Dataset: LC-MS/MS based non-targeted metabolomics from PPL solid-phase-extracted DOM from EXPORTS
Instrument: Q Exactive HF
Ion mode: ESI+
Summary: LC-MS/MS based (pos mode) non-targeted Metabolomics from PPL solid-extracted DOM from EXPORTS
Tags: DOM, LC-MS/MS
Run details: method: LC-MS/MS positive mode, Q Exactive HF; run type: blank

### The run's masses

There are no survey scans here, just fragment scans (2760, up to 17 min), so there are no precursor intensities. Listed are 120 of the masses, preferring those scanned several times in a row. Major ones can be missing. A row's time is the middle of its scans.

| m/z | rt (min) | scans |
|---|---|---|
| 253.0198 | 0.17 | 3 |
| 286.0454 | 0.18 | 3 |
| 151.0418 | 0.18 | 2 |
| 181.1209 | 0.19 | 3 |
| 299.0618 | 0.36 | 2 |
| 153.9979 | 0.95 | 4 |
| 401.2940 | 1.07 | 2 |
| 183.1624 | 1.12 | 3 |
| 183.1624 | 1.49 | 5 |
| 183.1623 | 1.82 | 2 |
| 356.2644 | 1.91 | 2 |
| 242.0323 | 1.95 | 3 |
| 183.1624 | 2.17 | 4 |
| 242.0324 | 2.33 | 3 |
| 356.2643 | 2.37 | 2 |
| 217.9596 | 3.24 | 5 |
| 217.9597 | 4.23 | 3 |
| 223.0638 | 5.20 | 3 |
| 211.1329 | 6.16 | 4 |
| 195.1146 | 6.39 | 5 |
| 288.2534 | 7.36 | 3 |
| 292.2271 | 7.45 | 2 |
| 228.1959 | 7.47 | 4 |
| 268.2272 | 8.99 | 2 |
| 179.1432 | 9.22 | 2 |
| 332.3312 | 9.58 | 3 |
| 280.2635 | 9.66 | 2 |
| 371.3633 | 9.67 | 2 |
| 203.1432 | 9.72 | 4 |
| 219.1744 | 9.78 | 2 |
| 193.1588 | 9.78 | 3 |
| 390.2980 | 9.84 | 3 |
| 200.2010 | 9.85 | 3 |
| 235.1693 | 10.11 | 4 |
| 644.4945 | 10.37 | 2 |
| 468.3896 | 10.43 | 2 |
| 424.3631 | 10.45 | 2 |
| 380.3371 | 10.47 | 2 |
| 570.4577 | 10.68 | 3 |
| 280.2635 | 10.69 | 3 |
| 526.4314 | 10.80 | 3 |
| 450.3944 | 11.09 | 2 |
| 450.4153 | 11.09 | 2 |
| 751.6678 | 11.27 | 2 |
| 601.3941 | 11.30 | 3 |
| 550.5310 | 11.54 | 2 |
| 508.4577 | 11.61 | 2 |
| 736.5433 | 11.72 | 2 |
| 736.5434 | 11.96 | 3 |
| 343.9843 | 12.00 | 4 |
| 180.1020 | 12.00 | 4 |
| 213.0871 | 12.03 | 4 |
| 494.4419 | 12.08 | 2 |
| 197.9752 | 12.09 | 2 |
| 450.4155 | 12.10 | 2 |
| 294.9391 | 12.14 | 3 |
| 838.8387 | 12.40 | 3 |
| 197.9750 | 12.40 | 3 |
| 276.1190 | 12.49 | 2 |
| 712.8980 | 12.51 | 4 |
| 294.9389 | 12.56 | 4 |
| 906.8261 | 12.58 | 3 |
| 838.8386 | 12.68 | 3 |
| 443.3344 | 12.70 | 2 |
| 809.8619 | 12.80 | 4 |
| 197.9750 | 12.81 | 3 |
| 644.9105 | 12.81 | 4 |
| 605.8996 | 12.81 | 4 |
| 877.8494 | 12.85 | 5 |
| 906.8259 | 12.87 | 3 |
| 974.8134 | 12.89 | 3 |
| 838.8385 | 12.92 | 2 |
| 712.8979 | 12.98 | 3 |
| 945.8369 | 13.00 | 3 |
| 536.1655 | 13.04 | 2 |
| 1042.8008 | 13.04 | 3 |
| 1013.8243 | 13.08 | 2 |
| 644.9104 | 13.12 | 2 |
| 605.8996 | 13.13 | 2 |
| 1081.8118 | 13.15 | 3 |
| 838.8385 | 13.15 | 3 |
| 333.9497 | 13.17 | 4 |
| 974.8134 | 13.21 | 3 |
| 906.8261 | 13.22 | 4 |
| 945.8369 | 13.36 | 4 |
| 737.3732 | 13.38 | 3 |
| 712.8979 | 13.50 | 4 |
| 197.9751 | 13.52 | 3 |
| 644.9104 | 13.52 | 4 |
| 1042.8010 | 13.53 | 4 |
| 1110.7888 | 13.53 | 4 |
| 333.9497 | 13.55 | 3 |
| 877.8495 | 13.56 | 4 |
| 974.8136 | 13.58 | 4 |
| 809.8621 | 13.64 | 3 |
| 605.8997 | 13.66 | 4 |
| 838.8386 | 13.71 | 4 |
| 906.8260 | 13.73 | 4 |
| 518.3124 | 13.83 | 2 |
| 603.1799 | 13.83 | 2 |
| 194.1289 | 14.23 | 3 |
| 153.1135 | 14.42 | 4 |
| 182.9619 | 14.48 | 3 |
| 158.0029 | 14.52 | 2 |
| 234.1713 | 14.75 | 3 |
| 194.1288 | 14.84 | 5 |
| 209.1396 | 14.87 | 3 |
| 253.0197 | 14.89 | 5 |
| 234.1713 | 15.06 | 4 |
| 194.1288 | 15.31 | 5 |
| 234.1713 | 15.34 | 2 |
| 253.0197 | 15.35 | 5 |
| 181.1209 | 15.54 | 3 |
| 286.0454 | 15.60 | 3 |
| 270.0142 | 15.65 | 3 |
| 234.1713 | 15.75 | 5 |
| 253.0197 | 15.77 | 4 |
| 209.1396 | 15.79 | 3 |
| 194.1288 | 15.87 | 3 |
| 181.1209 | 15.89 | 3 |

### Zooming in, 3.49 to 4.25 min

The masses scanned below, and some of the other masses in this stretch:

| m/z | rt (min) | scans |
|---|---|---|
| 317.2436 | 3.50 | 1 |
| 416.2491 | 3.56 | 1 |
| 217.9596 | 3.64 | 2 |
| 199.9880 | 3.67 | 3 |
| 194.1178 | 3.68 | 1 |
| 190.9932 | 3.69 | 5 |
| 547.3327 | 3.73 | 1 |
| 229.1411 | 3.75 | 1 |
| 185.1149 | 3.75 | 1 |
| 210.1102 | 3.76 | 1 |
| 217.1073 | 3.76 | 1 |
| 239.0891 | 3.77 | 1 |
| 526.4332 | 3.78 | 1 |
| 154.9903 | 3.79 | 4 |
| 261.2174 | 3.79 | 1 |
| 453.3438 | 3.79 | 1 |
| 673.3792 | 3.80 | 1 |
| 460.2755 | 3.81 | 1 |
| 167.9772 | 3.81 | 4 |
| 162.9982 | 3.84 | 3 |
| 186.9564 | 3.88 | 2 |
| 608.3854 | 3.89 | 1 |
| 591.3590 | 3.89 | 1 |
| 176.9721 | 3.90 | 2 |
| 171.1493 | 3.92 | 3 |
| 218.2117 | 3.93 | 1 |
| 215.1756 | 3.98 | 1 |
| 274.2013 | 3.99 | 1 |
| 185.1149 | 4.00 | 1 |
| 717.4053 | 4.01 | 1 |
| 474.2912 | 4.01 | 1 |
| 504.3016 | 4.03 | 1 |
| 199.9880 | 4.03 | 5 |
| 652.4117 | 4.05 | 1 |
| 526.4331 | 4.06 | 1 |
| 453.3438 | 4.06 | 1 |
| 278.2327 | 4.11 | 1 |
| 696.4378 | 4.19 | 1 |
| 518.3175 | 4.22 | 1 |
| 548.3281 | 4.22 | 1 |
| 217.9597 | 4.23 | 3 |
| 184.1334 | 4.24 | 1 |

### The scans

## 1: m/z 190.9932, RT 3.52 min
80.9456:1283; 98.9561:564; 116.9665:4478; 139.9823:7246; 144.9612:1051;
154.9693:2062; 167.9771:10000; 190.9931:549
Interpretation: Reads as inorganic or metal-containing ion.

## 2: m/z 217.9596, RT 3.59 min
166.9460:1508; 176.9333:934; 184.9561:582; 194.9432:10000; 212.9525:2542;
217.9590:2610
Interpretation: Reads as inorganic or metal-containing ion.

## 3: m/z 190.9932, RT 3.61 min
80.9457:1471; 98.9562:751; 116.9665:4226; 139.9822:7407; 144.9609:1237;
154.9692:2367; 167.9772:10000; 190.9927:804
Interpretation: Reads as inorganic or metal-containing ion.

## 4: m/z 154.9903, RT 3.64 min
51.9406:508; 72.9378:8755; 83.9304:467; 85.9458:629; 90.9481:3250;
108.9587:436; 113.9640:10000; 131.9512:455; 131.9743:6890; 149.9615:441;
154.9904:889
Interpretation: Reads as inorganic or metal-containing ion.

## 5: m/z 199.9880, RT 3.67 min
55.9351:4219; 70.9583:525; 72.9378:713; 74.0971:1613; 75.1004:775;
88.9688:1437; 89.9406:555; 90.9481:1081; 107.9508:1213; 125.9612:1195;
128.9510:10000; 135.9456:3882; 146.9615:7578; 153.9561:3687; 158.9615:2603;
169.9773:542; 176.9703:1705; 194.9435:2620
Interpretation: Reads as inorganic or metal-containing ion.

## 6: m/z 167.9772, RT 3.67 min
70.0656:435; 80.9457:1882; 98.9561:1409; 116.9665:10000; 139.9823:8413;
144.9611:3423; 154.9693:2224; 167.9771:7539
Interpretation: Reads as inorganic or metal-containing ion.

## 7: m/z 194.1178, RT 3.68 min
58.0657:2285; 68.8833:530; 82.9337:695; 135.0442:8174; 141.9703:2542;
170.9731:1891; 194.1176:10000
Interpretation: The ion is C11H16NO2+. A better scan would help confirm this.
Ranked candidates for C11H17NO3 [M+H-H2O]+:
  6-[ethyl(prop-2-ynyl)amino]-6-oxohexanoic acid, C#CCN(CC)C(=O)CCCCC(=O)O (36%)
  6-oxo-6-(pent-4-ynylamino)hexanoic acid, C#CCCCNC(=O)CCCCC(=O)O (4%)
  other (60%)
Assigned peaks:
  58.0657: C3H8N+
  135.0442: C8H7O2+
  194.1176: C11H16NO2+ precursor

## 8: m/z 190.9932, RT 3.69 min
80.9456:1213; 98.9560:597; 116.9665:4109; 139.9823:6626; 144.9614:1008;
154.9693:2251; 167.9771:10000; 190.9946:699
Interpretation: Reads as inorganic or metal-containing ion.

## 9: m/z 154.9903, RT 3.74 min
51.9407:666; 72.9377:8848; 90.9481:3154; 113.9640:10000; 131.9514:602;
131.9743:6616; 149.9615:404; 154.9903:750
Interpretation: Reads as inorganic or metal-containing ion.

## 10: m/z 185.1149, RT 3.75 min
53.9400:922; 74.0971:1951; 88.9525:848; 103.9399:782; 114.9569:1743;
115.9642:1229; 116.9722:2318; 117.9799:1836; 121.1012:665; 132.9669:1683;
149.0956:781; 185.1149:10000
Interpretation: Reads as inorganic or metal-containing ion.

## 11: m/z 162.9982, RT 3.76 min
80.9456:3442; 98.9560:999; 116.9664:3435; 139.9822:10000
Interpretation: Reads as inorganic or metal-containing ion.

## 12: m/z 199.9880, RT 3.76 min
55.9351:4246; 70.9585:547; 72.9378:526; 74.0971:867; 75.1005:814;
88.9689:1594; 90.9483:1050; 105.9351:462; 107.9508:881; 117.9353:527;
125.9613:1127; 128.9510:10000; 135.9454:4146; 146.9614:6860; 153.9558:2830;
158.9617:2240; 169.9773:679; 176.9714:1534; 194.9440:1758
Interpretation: Reads as inorganic or metal-containing ion.

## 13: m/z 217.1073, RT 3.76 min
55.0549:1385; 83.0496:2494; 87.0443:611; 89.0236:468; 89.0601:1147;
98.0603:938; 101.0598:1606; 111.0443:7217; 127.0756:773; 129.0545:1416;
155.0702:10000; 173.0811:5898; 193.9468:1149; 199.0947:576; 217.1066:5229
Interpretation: [M+H]+ of C10H16O5; a weak lead is Lactone G (AA-DEG), O=C1CCCCC(=O)OCCOCCO1 or something close to it.
Ranked candidates for C10H16O5 [M+H]+:
  Lactone G (AA-DEG), O=C1CCCCC(=O)OCCOCCO1 (39%)
  other (61%)
Assigned peaks:
  55.0549: C4H7+
  83.0496: C5H7O+
  87.0443: C4H7O2+
  89.0236: C3H5O3+
  89.0601: C4H9O2+
  101.0598: C5H9O2+
  111.0443: C6H7O2+
  127.0756: C7H11O2+
  129.0545: C6H9O3+
  155.0702: C8H11O3+
  173.0811: C8H13O4+
  217.1066: C10H17O5+ precursor

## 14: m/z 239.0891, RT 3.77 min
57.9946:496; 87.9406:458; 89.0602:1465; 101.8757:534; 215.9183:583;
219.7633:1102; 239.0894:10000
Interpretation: Appears at about the same time as scan 13, and together they fit one molecule, C10H16O5, as [M+H]+ there and [M+Na]+ here. That would make the ion C10H16NaO5+.

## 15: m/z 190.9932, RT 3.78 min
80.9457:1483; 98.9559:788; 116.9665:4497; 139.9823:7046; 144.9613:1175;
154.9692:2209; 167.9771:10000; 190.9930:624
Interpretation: Reads as inorganic or metal-containing ion.

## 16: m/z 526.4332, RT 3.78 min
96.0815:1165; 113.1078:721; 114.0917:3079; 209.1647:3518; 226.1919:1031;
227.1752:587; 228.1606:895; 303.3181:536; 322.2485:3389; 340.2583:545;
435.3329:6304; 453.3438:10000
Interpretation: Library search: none. No formula scored well. By mass alone: 114.0917 C6H12NO+, 113.1078 C6H13N2+, 96.0815 C6H10N+.

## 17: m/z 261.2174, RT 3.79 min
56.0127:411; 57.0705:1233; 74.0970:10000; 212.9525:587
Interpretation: Best ion formula, uncertain: C13H29N2O3+.
Assigned peaks:
  56.0127: C2H2NO+
  57.0705: C4H9+
  74.0970: C4H12N+

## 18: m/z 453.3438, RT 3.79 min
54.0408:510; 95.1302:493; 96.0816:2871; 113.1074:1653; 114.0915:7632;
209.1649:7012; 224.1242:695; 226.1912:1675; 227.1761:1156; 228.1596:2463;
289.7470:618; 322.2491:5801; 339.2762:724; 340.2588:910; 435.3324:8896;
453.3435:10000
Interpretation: The ion is C24H45N4O4+. Class: Lactams.
Assigned peaks:
  96.0816: C6H10N+
  113.1074: C6H13N2+
  114.0915: C6H12NO+
  209.1649: C12H21N2O+
  226.1912: C12H24N3O+
  227.1761: C12H23N2O2+
  228.1596: C12H22NO3+
  322.2491: C18H32N3O2+
  339.2762: C18H35N4O2+
  453.3435: C24H45N4O4+ precursor

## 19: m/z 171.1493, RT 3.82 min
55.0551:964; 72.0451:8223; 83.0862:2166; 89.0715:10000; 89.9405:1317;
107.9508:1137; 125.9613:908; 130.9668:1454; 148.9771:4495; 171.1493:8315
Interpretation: Likely formula C9H18N2O ([M+H]+, ion C9H19N2O+).
Ranked candidates for C9H18N2O [M+H]+:
  3-Cyclohexyl-1,1-dimethylurea, CN(C)C(=O)NC1CCCCC1 (50%)
  other (50%)
Assigned peaks:
  55.0551: C4H7+
  72.0451: C3H6NO+
  83.0862: C6H11+
  89.0715: C3H9N2O+
  171.1493: C9H19N2O+ precursor

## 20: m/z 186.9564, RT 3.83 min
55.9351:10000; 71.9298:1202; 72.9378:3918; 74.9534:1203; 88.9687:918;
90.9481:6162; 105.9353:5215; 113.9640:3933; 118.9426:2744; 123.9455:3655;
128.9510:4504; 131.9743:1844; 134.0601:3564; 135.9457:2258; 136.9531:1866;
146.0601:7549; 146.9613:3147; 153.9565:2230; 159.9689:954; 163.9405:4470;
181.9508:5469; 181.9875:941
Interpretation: Reads as inorganic or metal-containing ion.

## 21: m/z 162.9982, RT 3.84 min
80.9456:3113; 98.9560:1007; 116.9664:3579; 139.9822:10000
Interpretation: Reads as inorganic or metal-containing ion.

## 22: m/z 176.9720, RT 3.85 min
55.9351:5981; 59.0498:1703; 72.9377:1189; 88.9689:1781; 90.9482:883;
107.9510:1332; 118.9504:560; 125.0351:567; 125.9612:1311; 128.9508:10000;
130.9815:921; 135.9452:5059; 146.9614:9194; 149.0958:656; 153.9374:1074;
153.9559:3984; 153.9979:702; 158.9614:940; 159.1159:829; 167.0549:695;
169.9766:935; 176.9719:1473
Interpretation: Reads as inorganic or metal-containing ion.

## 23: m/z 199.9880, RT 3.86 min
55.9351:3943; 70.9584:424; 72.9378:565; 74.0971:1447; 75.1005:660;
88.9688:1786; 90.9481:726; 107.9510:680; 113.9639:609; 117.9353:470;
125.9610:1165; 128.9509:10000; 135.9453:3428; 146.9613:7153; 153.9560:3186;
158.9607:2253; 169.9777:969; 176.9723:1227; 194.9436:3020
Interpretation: Reads as inorganic or metal-containing ion.

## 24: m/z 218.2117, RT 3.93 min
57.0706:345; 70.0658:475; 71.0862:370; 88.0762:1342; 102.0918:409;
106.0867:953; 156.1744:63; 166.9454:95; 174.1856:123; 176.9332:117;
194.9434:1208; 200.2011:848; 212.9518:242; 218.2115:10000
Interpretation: Likely formula C12H27NO2 ([M+H]+, ion C12H28NO2+). Class: Organonitrogen compounds.
Assigned peaks:
  57.0706: C4H9+
  70.0658: C4H8N+
  71.0862: C5H11+
  88.0762: C4H10NO+
  102.0918: C5H12NO+
  106.0867: C4H12NO2+
  156.1744: C10H22N+
  174.1856: C10H24NO+
  200.2011: C12H26NO+
  218.2115: C12H28NO2+ precursor

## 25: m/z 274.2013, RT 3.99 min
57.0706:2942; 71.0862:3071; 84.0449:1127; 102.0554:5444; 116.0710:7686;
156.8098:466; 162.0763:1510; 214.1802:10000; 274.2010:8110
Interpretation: The ion is C14H28NO4+. Class: Carboxylic acids and derivatives.
Assigned peaks:
  57.0706: C4H9+
  71.0862: C5H11+
  84.0449: C4H6NO+
  102.0554: C4H8NO2+
  116.0710: C5H10NO2+
  162.0763: C6H12NO4+
  214.1802: C12H24NO2+
  274.2010: C14H28NO4+ precursor

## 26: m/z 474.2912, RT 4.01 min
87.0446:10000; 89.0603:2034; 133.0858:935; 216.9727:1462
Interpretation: Likely formula C20H40O11 ([M+NH4]+, ion C20H44NO11+). Class: Organooxygen compounds.
Ranked candidates for C20H40O11 [M+NH4]+:
  CC(=O)OCCOCCOCCOCCOCCOCCOCCOCCOCCO (in silico) (23%)
  other (77%)
Assigned peaks:
  87.0446: C4H7O2+
  89.0603: C4H9O2+
  133.0858: C6H13O3+

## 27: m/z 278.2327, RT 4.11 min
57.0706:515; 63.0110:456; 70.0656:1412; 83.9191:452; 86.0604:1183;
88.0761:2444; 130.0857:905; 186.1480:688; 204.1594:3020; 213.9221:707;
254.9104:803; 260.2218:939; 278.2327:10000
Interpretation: Likely formula C14H31NO4 ([M+H]+, ion C14H32NO4+).
Ranked candidates for C14H31NO4 [M+H]+:
  1-butoxy-3-[(3-butoxy-2-hydroxypropyl)amino]propan-2-ol, CCCCOCC(O)CNCC(O)COCCCC (44%)
  other (56%)
Assigned peaks:
  57.0706: C4H9+
  70.0656: C4H8N+
  86.0604: C4H8NO+
  88.0761: C4H10NO+
  130.0857: C6H12NO2+
  204.1594: C10H22NO3+
  278.2327: C14H32NO4+ precursor

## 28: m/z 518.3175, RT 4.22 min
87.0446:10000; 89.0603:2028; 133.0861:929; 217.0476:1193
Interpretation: Likely formula C22H44O12 ([M+NH4]+, ion C22H48NO12+). Class: Carboxylic acids and derivatives.
Ranked candidates for C22H44O12 [M+NH4]+:
  CC(=O)OCCOCCOCCOCCOCCOCCOCCOCCOCCOCCO (in silico) (21%)
  COC(=O)CCOCCOCCOCCOCCOCCOCCOCCOCCOCCO (3%)
  other (76%)
Assigned peaks:
  87.0446: C4H7O2+
  89.0603: C4H9O2+
  133.0861: C6H13O3+

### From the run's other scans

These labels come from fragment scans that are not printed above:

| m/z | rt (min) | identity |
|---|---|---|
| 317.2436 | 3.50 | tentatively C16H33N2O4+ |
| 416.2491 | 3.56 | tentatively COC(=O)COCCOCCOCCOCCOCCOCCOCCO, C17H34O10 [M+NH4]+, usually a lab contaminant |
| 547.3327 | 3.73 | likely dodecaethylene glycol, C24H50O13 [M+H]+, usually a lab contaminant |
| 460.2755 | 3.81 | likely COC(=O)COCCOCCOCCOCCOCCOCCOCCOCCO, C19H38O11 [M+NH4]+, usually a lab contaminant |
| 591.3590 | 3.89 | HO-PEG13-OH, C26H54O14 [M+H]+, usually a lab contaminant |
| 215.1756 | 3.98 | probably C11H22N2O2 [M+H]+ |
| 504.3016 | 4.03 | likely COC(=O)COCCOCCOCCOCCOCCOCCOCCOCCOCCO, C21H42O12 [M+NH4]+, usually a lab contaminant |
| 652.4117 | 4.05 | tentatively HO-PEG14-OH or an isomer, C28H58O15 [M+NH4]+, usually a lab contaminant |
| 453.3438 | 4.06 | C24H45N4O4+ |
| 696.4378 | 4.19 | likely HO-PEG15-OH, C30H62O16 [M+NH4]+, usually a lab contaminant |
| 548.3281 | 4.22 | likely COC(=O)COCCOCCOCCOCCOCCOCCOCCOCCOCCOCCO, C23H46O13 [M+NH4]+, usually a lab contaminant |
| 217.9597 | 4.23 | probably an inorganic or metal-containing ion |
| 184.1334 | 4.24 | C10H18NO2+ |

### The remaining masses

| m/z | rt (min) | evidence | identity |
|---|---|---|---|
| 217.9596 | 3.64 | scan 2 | probably an inorganic or metal-containing ion |
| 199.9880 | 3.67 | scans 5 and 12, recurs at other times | probably an inorganic or metal-containing ion (perhaps background, or a peak's tail) |
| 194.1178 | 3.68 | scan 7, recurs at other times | probably C11H16NO2+ (perhaps background, or a peak's tail) |
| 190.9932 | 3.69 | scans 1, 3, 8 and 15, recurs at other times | probably an inorganic or metal-containing ion (perhaps background, or a peak's tail) |
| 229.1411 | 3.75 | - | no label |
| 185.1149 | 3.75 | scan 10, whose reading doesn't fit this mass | no label |
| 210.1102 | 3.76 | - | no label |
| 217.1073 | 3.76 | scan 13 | tentatively Lactone G (AA-DEG) or an isomer, C10H16O5 [M+H]+, usually a lab contaminant |
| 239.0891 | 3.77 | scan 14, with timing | probably [M+Na]+ of the molecule that gives 217.1073 (tentatively Lactone G (AA-DEG) or an isomer), usually a lab contaminant |
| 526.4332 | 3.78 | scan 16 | no label |
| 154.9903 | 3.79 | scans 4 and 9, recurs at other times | probably an inorganic or metal-containing ion (perhaps background, or a peak's tail) |
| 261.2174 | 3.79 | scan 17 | tentatively C13H29N2O3+ |
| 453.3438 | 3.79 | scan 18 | C24H45N4O4+ |
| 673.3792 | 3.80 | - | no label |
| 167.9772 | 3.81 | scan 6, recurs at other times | probably an inorganic or metal-containing ion (perhaps background, or a peak's tail) |
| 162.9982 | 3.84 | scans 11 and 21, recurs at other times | probably an inorganic or metal-containing ion (perhaps background, or a peak's tail) |
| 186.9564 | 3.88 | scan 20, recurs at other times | probably an inorganic or metal-containing ion (perhaps background, or a peak's tail) |
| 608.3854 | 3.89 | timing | probably [M+NH4]+ of the molecule that gives 591.3590 (HO-PEG13-OH), usually a lab contaminant |
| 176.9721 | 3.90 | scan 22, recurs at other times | probably an inorganic or metal-containing ion (perhaps background, or a peak's tail) |
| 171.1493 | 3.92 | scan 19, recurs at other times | probably C9H18N2O [M+H]+ (perhaps background, or a peak's tail) |
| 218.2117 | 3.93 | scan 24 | probably C12H27NO2 [M+H]+ |
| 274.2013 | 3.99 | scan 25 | C14H28NO4+ |
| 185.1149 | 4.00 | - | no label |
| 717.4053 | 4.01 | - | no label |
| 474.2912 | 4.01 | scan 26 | probably C20H40O11 [M+NH4]+, in a PEG-type series, so probably a contaminant |
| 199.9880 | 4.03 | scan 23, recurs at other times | probably an inorganic or metal-containing ion (perhaps background, or a peak's tail) |
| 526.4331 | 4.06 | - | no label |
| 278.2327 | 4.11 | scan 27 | probably C14H31NO4 [M+H]+ |
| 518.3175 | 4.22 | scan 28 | probably C22H44O12 [M+NH4]+, in a PEG-type series, so probably a contaminant |

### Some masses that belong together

- At 3.76 min, 2 masses probably come from one molecule, tentatively Lactone G (AA-DEG) or an isomer (C10H16O5), usually a lab contaminant: 217.1073 [M+H]+ and 239.0891 [M+Na]+.
- At 3.89 min, 2 masses probably come from one molecule, HO-PEG13-OH (C26H54O14), usually a lab contaminant: 591.3590 [M+H]+ and 608.3854 [M+NH4]+.